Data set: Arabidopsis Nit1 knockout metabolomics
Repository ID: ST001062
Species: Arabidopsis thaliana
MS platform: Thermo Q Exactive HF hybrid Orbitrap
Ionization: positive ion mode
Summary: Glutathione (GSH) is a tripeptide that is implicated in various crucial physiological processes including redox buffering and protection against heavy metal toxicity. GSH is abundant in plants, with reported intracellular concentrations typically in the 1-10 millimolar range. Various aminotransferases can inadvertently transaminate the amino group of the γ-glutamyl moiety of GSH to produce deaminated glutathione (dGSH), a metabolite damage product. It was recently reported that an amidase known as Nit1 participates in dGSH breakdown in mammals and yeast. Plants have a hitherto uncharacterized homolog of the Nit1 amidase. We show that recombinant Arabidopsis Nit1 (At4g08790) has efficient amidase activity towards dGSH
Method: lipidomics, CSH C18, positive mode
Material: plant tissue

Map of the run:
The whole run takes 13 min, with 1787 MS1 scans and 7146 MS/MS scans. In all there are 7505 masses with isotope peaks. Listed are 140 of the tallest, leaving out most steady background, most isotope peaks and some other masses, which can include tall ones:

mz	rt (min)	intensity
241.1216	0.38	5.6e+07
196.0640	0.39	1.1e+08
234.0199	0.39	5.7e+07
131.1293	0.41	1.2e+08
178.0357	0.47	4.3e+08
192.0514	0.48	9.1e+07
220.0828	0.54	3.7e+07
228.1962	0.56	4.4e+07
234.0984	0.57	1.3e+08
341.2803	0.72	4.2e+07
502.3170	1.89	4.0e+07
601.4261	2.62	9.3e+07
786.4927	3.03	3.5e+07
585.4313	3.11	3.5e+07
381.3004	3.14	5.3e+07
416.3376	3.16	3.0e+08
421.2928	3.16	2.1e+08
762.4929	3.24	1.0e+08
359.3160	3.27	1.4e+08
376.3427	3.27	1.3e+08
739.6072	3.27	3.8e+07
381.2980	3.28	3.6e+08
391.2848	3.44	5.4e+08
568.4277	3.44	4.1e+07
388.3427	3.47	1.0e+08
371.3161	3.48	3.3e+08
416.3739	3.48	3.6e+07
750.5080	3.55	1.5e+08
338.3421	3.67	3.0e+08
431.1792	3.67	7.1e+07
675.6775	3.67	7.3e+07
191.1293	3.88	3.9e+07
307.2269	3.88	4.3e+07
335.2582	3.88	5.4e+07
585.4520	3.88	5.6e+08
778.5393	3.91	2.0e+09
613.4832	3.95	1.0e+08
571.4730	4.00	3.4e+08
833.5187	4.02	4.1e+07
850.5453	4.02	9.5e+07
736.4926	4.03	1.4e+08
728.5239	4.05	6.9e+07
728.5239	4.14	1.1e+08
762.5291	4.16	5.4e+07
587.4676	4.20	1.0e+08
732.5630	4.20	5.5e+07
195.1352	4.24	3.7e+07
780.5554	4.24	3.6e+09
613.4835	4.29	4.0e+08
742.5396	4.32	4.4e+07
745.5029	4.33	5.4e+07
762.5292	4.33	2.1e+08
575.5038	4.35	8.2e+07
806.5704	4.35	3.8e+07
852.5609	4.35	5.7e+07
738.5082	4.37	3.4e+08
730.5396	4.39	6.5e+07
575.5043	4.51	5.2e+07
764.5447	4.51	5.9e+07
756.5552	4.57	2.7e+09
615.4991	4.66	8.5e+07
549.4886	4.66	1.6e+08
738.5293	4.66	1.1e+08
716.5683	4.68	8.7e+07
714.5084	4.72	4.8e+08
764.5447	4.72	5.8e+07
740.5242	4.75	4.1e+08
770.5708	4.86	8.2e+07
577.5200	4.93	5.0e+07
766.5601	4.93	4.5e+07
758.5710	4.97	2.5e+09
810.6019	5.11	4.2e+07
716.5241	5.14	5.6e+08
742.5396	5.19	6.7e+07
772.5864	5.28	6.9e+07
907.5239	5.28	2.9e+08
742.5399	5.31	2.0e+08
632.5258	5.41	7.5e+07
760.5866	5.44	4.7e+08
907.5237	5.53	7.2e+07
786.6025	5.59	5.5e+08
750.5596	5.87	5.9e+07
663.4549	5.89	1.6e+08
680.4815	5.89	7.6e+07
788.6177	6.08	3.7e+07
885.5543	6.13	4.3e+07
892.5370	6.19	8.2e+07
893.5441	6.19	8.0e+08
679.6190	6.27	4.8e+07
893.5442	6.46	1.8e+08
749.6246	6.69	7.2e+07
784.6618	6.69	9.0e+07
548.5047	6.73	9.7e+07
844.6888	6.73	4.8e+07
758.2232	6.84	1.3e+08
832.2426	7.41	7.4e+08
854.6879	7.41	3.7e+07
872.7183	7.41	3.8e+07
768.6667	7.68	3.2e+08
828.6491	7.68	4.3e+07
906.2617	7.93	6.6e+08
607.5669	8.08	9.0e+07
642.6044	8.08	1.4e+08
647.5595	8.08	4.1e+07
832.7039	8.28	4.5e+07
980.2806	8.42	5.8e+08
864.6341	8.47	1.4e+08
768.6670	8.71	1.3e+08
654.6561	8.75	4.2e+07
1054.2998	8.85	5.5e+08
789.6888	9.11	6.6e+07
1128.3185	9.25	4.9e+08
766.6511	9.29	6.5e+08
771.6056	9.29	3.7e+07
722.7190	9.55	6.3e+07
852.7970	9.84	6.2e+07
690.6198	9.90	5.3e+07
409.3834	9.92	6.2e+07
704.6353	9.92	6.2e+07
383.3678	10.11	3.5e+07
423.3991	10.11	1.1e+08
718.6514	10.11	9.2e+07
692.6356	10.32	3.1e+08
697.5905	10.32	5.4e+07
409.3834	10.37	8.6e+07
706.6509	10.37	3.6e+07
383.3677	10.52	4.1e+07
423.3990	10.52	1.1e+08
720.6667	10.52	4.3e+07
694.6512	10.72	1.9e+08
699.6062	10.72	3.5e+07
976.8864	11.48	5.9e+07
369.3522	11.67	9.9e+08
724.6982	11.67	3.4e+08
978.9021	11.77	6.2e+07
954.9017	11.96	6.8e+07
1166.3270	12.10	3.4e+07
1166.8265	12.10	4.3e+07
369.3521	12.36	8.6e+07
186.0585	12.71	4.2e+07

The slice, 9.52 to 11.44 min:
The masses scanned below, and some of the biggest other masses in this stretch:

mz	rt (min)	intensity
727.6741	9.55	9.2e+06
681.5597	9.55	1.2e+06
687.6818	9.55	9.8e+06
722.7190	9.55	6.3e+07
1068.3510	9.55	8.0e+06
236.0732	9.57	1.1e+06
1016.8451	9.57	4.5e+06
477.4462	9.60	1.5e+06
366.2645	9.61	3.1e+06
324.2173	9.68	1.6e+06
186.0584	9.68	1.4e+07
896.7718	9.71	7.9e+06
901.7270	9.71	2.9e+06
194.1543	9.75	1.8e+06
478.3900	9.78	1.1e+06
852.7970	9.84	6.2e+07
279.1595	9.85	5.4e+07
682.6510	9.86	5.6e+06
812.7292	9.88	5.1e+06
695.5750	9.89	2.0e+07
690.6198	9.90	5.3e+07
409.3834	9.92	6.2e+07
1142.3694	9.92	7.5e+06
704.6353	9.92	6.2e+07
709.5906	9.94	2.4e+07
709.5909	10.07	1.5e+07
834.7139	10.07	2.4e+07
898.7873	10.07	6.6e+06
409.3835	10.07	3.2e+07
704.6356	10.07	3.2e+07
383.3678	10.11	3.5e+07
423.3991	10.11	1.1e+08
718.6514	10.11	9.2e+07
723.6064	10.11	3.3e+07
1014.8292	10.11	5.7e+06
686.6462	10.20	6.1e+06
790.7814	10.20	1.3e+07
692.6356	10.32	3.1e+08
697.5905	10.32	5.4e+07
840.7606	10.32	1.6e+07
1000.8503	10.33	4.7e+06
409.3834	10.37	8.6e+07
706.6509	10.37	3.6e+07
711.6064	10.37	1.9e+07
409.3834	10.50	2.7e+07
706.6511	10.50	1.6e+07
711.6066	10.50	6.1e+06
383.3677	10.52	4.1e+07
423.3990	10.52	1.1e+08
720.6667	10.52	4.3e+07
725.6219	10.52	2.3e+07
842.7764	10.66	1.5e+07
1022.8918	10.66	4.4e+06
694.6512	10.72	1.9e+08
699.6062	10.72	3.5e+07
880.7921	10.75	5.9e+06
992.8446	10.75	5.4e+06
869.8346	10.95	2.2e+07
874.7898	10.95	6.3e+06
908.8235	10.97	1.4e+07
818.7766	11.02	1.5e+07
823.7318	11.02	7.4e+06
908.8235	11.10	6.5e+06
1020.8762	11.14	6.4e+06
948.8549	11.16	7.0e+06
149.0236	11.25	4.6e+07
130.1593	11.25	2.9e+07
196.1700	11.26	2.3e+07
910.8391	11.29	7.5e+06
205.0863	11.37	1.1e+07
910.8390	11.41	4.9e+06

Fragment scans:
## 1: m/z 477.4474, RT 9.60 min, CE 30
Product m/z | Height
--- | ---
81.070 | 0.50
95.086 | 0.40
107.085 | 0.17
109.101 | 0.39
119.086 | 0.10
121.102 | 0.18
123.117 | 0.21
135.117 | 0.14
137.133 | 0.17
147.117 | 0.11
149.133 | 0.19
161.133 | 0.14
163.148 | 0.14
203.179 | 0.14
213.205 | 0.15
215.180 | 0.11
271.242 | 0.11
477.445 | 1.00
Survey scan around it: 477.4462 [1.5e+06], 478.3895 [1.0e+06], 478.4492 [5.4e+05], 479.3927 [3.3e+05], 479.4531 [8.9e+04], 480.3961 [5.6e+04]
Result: Candidate ion formulas, none certain: C35H57+ 0.52. Under C35H57+: assigned product ions: 271.242 C20H31+, 215.180 C16H23+, 203.179 C15H23+, 163.148 C12H19+, 161.133 C12H17+, 149.133 C11H17+, 147.117 C11H15+, 137.133 C10H17+, 135.117 C10H15+, 123.117 C9H15+, 119.086 C9H11+, 109.101 C8H13+, 107.085 C8H11+, 95.086 C7H11+, 81.070 C6H9+.

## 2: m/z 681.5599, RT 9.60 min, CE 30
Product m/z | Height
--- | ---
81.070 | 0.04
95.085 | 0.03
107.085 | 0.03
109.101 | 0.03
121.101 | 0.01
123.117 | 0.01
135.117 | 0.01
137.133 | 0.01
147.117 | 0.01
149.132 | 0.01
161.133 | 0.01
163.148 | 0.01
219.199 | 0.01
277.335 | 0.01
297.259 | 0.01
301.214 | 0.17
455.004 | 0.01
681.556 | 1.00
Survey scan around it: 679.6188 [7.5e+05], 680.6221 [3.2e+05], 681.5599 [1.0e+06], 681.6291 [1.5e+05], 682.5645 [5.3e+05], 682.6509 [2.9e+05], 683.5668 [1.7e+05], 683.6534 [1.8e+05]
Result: Ion C46H74NaO2+, likely [M+Na]+ of C46H74O2; structure open. Another ion of the same compound would help confirm this.
Peak assignments: 81.070 C6H9+; 95.085 C7H11+; 107.085 C8H11+; 109.101 C8H13+; 123.117 C9H15+; 135.117 C10H15+; 137.133 C10H17+; 147.117 C11H15+; 149.132 C11H17+; 161.133 C12H17+; 163.148 C12H19+; 297.259 C22H33+; 301.214 C18H30NaO2+; 681.556 C46H74NaO2+ (precursor)

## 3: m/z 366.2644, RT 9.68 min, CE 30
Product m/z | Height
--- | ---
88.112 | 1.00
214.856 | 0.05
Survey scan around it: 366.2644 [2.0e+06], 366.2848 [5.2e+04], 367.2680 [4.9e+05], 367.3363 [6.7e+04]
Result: Tentative composition C21H36NO4+.
Peak assignments: 88.112 C5H14N+

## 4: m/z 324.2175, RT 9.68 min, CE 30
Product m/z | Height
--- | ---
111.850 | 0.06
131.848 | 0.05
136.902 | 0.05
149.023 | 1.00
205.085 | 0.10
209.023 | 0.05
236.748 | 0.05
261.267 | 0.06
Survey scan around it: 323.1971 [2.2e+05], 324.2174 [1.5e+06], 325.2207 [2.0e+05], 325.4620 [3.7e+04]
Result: Ion C18H30NO4+, likely [M+NH4]+ of C18H26O4; structure open.
Peak assignments: 149.023 C8H5O3+

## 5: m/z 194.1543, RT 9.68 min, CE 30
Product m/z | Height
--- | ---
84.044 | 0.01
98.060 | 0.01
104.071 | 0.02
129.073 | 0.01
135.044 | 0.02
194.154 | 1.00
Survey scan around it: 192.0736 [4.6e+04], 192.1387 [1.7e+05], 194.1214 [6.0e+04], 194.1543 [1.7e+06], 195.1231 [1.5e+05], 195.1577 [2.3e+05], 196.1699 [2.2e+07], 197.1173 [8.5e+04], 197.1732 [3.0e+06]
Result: Tentative composition C12H20NO+. This spectrum alone may not be enough to confirm it.

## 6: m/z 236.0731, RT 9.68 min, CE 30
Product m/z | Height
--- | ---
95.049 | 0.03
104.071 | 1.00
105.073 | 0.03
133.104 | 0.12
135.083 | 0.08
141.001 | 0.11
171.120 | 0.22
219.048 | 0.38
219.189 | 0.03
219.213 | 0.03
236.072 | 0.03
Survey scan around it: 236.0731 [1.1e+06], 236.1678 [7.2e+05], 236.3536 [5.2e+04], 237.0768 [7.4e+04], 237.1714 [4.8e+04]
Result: Mass differences fit NH3 to 219.048. Small ions: 104.071 C4H10NO2+.

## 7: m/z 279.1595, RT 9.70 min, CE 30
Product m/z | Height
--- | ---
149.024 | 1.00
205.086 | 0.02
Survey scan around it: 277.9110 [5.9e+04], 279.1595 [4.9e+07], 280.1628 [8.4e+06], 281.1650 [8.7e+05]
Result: Tentatively Dibutyl phthalate, CCCCOC(=O)c1ccccc1C(=O)OCCCC or a related isomer (C16H22O4, [M+H]+). Class: Benzene and substituted derivatives.
Chance of each structure for C16H22O4 [M+H]+: Dibutyl phthalate, CCCCOC(=O)c1ccccc1C(=O)OCCCC 48%; Diisobutyl phthalate, CC(C)COC(=O)c1ccccc1C(=O)OCC(C)C 7%; Octyl hydrogen phthalate, CCCCCCCCOC(=O)c1ccccc1C(=O)O 6%; none of these 39%
Peak assignments: 149.024 C8H5O3+ (loss of C8H18O)

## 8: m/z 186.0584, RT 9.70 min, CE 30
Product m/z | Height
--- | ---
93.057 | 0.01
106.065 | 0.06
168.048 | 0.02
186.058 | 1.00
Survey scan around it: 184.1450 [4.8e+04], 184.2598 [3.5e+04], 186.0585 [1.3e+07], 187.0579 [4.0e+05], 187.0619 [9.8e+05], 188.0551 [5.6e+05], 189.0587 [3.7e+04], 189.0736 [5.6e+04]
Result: Tentative composition C8H12NO2S+. This spectrum alone may not be enough to confirm it.
Peak assignments: 93.057 C6H7N+•; 106.065 C7H8N+ (loss of CH4O2S); 168.048 C8H10NOS+ (loss of H2O); 186.058 C8H12NO2S+ (precursor)

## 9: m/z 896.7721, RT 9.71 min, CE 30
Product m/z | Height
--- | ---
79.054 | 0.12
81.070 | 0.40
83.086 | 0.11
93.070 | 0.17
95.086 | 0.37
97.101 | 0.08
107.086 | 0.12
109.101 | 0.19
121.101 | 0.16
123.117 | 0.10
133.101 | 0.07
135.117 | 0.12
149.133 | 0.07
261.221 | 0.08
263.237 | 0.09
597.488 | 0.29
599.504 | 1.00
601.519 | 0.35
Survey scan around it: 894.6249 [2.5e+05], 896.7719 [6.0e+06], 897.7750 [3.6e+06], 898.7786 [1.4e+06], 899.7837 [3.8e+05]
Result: Lipid: TG 54:6 (C57H98O6, [M+NH4]+).
Peak assignments: 79.054 C6H7+; 81.070 C6H9+; 83.086 C6H11+; 93.070 C7H9+; 95.086 C7H11+; 97.101 C7H13+; 107.086 C8H11+; 109.101 C8H13+; 123.117 C9H15+; 133.101 C10H13+; 135.117 C10H15+; 149.133 C11H17+; 261.221 C18H29O+; 263.237 C18H31O+; 597.488 C39H65O4+; 599.504 C39H67O4+; 601.519 C39H69O4+

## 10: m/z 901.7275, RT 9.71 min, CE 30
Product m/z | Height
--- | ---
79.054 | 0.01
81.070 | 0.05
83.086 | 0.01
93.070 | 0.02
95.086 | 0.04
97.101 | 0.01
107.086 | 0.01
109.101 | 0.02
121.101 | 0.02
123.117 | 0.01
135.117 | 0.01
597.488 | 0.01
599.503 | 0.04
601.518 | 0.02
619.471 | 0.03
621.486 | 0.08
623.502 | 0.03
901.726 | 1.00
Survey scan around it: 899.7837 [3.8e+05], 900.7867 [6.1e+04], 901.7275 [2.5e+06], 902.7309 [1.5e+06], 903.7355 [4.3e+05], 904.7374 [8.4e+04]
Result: Comes out with scan 9, and the two masses fit one molecule, C57H98O6, as [M+NH4]+ there and [M+Na]+ here. That would make the ion C57H98NaO6+.
Peak assignments: 79.054 C6H7+; 81.070 C6H9+; 83.086 C6H11+; 93.070 C7H9+; 95.086 C7H11+; 97.101 C7H13+; 107.086 C8H11+; 109.101 C8H13+; 123.117 C9H15+; 135.117 C10H15+; 621.486 C39H66NaO4+; 623.502 C39H68NaO4+; 901.726 C57H98NaO6+ (precursor)

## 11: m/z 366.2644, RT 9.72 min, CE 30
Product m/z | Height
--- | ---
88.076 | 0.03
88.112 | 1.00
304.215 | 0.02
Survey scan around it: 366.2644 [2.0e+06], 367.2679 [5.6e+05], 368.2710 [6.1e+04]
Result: Tentative composition C21H36NO4+.
Peak assignments: 88.112 C5H14N+

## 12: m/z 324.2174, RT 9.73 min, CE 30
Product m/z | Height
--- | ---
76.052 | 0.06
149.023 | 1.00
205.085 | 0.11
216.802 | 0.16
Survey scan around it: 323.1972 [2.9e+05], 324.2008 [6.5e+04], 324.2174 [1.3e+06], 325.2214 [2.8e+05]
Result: Likely Dipentyl phthalate, CCCCCOC(=O)c1ccccc1C(=O)OCCCCC or a close isomer (C18H26O4, [M+NH4]+).
Peak assignments: 149.023 C8H5O3+

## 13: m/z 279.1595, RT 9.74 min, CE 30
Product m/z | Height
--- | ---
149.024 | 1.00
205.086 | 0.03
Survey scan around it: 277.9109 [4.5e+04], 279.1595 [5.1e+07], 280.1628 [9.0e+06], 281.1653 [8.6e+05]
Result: Tentatively Dibutyl phthalate, CCCCOC(=O)c1ccccc1C(=O)OCCCC or a related isomer (C16H22O4, [M+H]+).
Chance of each structure for C16H22O4 [M+H]+: Dibutyl phthalate, CCCCOC(=O)c1ccccc1C(=O)OCCCC 48%; Diisobutyl phthalate, CC(C)COC(=O)c1ccccc1C(=O)OCC(C)C 6%; Octyl hydrogen phthalate, CCCCCCCCOC(=O)c1ccccc1C(=O)O 5%; Butyl isobutyl phthalate, CCCCOC(=O)c1ccccc1C(=O)OCC(C)C 3%; none of these 38%
Peak assignments: 149.024 C8H5O3+ (loss of C8H18O)

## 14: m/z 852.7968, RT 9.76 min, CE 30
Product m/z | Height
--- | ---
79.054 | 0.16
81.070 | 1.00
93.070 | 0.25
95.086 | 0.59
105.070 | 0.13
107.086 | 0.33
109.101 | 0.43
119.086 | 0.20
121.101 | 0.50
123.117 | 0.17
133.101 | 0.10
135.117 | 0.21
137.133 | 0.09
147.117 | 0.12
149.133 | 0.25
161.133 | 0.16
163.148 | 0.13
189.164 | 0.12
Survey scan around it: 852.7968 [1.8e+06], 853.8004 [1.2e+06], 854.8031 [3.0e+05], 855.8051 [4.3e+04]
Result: Small ions: 163.148 C12H19+, 161.133 C12H17+, 149.133 C11H17+, 147.117 C11H15+, 137.133 C10H17+, 135.117 C10H15+, 133.101 C10H13+, 123.117 C9H15+, 119.086 C9H11+, 109.101 C8H13+, 107.086 C8H11+, 105.070 C8H9+, 95.086 C7H11+, 93.070 C7H9+, 81.070 C6H9+, 79.054 C6H7+.

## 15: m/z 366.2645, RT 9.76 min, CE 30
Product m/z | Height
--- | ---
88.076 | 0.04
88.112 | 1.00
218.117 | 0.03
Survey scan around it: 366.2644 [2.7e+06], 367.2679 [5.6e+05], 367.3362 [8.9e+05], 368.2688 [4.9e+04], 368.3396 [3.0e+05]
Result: Tentative composition C21H36NO4+.
Peak assignments: 88.076 C4H10NO+; 88.112 C5H14N+

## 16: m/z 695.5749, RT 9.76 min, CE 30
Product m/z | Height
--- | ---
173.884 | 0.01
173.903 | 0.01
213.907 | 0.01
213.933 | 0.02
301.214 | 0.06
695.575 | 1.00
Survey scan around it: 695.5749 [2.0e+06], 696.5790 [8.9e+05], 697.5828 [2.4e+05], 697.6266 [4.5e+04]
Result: Likely SE 29:2/18:3, CCC=CCC=CCC=CCCCCCCCC(=O)OC1CCC2(C)C(=CCC3C2CCC2(C)C(C(C)C=CC(CC)C(C)C)CCC32)C1 or a close isomer (C47H76O2, [M+Na]+). This scan alone may not settle the call.
Chance of each structure for C47H76O2 [M+Na]+: SE 29:2/18:3, CCC=CCC=CCC=CCCCCCCCC(=O)OC1CCC2(C)C(=CCC3C2CCC2(C)C(C(C)C=CC(CC)C(C)C)CCC32)C1 30%; none of these 70%
Peak assignments: 301.214 C18H30NaO2+; 695.575 C47H76NaO2+ (precursor)

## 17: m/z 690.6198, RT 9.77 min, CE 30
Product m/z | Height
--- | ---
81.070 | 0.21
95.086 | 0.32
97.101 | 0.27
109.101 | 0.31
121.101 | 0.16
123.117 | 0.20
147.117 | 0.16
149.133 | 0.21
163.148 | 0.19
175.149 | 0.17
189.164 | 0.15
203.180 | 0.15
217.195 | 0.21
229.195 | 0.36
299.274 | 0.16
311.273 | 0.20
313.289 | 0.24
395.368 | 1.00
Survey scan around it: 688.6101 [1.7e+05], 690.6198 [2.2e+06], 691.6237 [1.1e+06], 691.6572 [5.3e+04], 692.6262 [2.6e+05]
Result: Elutes with scan 16, and together they fit one molecule, C47H76O2, as [M+Na]+ there and [M+NH4]+ here. So this ion is probably C47H80NO2+.
Chance of each structure for C47H76O2 [M+NH4]+: C=C(CCC(C)C1CCC2C3=CCC4C(C)C(OC(=O)CCCCCCCC=CCC=CCC=CCC)CCC4(C)C3CCC21C)C(C)C (in silico) 6%; CC=C(CCC(C)C1CCC2C3CC=C4CC(OC(=O)CCCCCCCC=CCC=CCC=CCC)CCC4(C)C3CCC12C)C(C)C (in silico) 4%; none of these 90%
Peak assignments: 81.070 C6H9+; 95.086 C7H11+; 97.101 C7H13+; 109.101 C8H13+; 123.117 C9H15+; 147.117 C11H15+; 149.133 C11H17+; 163.148 C12H19+; 175.149 C13H19+; 189.164 C14H21+; 203.180 C15H23+; 217.195 C16H25+; 229.195 C17H25+; 299.274 C22H35+; 311.273 C23H35+; 313.289 C23H37+; 395.368 C29H47+

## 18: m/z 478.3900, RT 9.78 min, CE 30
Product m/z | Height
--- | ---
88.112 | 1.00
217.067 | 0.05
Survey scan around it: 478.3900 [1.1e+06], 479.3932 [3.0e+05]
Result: Tentative composition C29H52NO4+.
Peak assignments: 88.112 C5H14N+

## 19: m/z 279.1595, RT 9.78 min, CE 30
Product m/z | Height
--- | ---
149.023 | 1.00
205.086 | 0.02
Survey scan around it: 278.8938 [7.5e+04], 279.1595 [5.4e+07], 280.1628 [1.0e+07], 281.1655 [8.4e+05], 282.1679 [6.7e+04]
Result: Tentatively Dibutyl phthalate, CCCCOC(=O)c1ccccc1C(=O)OCCCC or a related isomer (C16H22O4, [M+H]+).
Chance of each structure for C16H22O4 [M+H]+: Dibutyl phthalate, CCCCOC(=O)c1ccccc1C(=O)OCCCC 48%; Diisobutyl phthalate, CC(C)COC(=O)c1ccccc1C(=O)OCC(C)C 6%; Octyl hydrogen phthalate, CCCCCCCCOC(=O)c1ccccc1C(=O)O 5%; none of these 41%
Peak assignments: 149.023 C8H5O3+ (loss of C8H18O)

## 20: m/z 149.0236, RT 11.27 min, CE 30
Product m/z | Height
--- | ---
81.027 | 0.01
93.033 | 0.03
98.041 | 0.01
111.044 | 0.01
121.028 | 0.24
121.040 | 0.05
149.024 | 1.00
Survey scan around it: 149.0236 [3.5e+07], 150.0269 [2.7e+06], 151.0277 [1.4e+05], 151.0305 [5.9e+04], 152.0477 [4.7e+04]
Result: Ion formula C8H5O3+; adduct and structure open.
Peak assignments: 93.033 C6H5O+ (loss of C2O2); 121.028 C7H5O2+ (loss of CO); 149.024 C8H5O3+ (precursor)

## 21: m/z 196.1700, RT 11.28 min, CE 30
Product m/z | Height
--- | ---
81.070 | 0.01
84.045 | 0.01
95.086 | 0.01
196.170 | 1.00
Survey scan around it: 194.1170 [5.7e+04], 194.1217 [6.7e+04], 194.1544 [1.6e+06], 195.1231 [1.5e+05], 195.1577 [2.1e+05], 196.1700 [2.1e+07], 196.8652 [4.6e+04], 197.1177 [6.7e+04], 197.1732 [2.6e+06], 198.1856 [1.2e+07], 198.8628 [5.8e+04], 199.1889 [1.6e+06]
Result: Ion formula C12H22NO+; adduct and structure open.
Peak assignments: 81.070 C6H9+ (loss of C6H13NO); 84.045 C4H6NO+ (loss of C8H16); 95.086 C7H11+ (loss of C5H11NO); 196.170 C12H22NO+ (precursor)

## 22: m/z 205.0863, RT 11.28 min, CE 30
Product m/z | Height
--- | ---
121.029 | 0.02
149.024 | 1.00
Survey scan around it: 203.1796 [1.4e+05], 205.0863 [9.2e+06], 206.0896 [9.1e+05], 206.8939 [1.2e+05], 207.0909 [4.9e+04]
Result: Ion formula C12H13O3+; adduct and structure open.
Peak assignments: 149.024 C8H5O3+ (loss of C4H8)

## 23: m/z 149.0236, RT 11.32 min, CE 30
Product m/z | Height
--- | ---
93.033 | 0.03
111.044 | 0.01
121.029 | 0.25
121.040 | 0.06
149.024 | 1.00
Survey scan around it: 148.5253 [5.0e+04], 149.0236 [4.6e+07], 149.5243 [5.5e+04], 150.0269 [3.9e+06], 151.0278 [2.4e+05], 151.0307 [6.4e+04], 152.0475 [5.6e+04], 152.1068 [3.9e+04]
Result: Ion formula C8H5O3+; adduct and structure open.
Peak assignments: 93.033 C6H5O+ (loss of C2O2); 121.029 C7H5O2+ (loss of CO); 149.024 C8H5O3+ (precursor)

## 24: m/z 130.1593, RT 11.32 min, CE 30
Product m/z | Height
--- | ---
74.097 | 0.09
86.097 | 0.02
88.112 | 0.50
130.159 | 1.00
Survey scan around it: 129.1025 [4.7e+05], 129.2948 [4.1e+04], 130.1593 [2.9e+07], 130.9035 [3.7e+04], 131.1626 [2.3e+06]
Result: Ion formula C8H20N+; adduct and structure open.
Peak assignments: 74.097 C4H12N+ (loss of C4H8); 88.112 C5H14N+ (loss of C3H6); 130.159 C8H20N+ (precursor)

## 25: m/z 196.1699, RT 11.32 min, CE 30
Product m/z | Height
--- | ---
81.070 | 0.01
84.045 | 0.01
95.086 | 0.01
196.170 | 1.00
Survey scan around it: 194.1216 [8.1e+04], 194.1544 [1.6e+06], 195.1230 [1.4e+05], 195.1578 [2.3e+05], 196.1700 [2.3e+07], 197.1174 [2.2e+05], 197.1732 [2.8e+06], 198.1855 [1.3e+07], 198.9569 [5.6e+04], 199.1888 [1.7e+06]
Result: Ion formula C12H22NO+; adduct and structure open.
Peak assignments: 81.070 C6H9+ (loss of C6H13NO); 84.045 C4H6NO+ (loss of C8H16); 95.086 C7H11+ (loss of C5H11NO); 196.170 C12H22NO+ (precursor)

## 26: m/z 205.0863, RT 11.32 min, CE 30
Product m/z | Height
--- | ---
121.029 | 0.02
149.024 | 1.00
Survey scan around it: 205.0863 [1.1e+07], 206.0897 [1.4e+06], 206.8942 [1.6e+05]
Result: Ion formula C12H13O3+; adduct and structure open.
Peak assignments: 149.024 C8H5O3+ (loss of C4H8)

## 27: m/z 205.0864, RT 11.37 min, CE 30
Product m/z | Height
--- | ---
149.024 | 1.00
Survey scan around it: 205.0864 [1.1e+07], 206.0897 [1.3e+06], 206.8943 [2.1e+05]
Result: Ion formula C12H13O3+; adduct and structure open.
Peak assignments: 149.024 C8H5O3+ (loss of C4H8)

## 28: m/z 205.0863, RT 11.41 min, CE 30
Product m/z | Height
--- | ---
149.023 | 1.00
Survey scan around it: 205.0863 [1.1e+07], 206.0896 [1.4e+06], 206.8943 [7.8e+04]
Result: Ion formula C12H13O3+; adduct and structure open.
Peak assignments: 149.023 C8H5O3+ (loss of C4H8)

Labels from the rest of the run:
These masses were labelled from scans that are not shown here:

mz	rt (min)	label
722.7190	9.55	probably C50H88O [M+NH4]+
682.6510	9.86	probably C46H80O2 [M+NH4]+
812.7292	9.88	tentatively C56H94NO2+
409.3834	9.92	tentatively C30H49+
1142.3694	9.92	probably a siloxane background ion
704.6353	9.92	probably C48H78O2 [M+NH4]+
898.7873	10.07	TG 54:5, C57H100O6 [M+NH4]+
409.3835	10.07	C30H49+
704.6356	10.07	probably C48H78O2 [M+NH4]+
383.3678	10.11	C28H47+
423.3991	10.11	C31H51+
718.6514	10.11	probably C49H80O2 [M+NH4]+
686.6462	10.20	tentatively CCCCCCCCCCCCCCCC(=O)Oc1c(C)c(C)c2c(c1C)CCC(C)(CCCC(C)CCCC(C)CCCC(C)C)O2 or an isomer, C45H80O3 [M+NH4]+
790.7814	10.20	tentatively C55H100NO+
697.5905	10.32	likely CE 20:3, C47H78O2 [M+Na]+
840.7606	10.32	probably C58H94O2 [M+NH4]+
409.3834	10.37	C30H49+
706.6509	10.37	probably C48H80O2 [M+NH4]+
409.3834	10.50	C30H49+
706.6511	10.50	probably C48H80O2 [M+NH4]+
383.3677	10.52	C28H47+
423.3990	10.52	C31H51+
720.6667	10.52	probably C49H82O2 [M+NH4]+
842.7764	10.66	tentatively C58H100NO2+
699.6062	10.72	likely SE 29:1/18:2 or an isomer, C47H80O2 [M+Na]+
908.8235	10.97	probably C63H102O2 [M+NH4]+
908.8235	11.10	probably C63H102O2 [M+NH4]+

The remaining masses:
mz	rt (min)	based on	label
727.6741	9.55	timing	probably [M+Na]+ of the molecule that gives 722.7190 (C50H88O)
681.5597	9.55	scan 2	probably C46H74O2 [M+Na]+
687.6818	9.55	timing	probably [M+H-H2O]+ of the molecule that gives 722.7190 (C50H88O)
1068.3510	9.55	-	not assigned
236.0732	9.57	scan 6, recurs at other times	not assigned (perhaps background, or a peak's tail)
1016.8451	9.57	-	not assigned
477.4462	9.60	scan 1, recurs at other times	not assigned (perhaps background, or a peak's tail)
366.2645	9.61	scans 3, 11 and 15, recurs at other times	tentatively C21H36NO4+ (perhaps background, or a peak's tail)
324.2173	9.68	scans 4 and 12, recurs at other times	likely Dipentyl phthalate or an isomer, C18H26O4 [M+NH4]+, usually a lab contaminant (perhaps background, or a peak's tail)
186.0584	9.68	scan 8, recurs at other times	tentatively C8H12NO2S+ (perhaps background, or a peak's tail)
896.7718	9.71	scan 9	TG 54:6, C57H98O6 [M+NH4]+
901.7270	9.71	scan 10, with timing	probably [M+Na]+ of the molecule that gives 896.7718 (TG 54:6)
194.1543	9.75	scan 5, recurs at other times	tentatively C12H20NO+ (perhaps background, or a peak's tail)
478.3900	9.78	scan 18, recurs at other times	tentatively C29H52NO4+ (perhaps background, or a peak's tail)
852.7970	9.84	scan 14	not assigned
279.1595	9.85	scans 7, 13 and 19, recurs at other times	tentatively Dibutyl phthalate or an isomer, C16H22O4 [M+H]+, usually a lab contaminant (perhaps background, or a peak's tail)
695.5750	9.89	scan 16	likely SE 29:2/18:3 or an isomer, C47H76O2 [M+Na]+
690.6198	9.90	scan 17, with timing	probably [M+NH4]+ of the molecule that gives 695.5750 (likely SE 29:2/18:3 or an isomer)
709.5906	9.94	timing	probably [M+Na]+ of the molecule that gives 704.6353 (C48H78O2)
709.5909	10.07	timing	probably [M+Na]+ of the molecule that gives 704.6356 (C48H78O2)
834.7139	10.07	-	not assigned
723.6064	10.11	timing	probably [M+Na]+ of the molecule that gives 718.6514 (C49H80O2)
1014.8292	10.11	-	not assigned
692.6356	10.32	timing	probably [M+NH4]+ of the molecule that gives 697.5905 (likely CE 20:3)
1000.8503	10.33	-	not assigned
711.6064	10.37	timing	probably [M+Na]+ of the molecule that gives 706.6509 (C48H80O2)
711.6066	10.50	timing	probably [M+Na]+ of the molecule that gives 706.6511 (C48H80O2)
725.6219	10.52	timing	probably [M+Na]+ of the molecule that gives 720.6667 (C49H82O2)
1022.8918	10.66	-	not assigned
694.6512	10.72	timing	probably [M+NH4]+ of the molecule that gives 699.6062 (likely SE 29:1/18:2 or an isomer)
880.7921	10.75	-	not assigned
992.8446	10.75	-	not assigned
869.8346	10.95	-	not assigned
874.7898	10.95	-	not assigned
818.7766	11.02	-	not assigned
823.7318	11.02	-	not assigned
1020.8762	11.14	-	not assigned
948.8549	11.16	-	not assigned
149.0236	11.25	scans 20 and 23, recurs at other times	C8H5O3+ (perhaps background, or a peak's tail)
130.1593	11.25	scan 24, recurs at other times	C8H20N+ (perhaps background, or a peak's tail)
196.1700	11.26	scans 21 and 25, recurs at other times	C12H22NO+ (perhaps background, or a peak's tail)
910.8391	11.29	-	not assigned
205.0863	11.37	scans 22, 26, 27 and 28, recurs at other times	C12H13O3+ (perhaps background, or a peak's tail)
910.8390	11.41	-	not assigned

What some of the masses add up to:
- At 9.55 min, 3 masses probably come from one molecule, C50H88O: 722.7190 [M+NH4]+, 727.6741 [M+Na]+ and 687.6818 [M+H-H2O]+.
- At 9.71 min, 2 masses probably come from one molecule, TG 54:6 (C57H98O6): 896.7718 [M+NH4]+ and 901.7270 [M+Na]+.
- At 9.89 min, 2 masses probably come from one molecule, likely SE 29:2/18:3 or an isomer (C47H76O2): 695.5750 [M+Na]+ and 690.6198 [M+NH4]+.
- At 9.92 min, 2 masses probably come from one molecule, C48H78O2: 704.6353 [M+NH4]+ and 709.5906 [M+Na]+.
- At 10.07 min, 2 masses probably come from one molecule, C48H78O2: 704.6356 [M+NH4]+ and 709.5909 [M+Na]+.
- At 10.11 min, 2 masses probably come from one molecule, C49H80O2: 718.6514 [M+NH4]+ and 723.6064 [M+Na]+.
- At 10.32 min, 2 masses probably come from one molecule, likely CE 20:3 (C47H78O2): 697.5905 [M+Na]+ and 692.6356 [M+NH4]+.
- At 10.37 min, 2 masses probably come from one molecule, C48H80O2: 706.6509 [M+NH4]+ and 711.6064 [M+Na]+.
- At 10.50 min, 2 masses probably come from one molecule, C48H80O2: 706.6511 [M+NH4]+ and 711.6066 [M+Na]+.
- At 10.52 min, 2 masses probably come from one molecule, C49H82O2: 720.6667 [M+NH4]+ and 725.6219 [M+Na]+.
- At 10.72 min, 2 masses probably come from one molecule, likely SE 29:1/18:2 or an isomer (C47H80O2): 699.6062 [M+Na]+ and 694.6512 [M+NH4]+.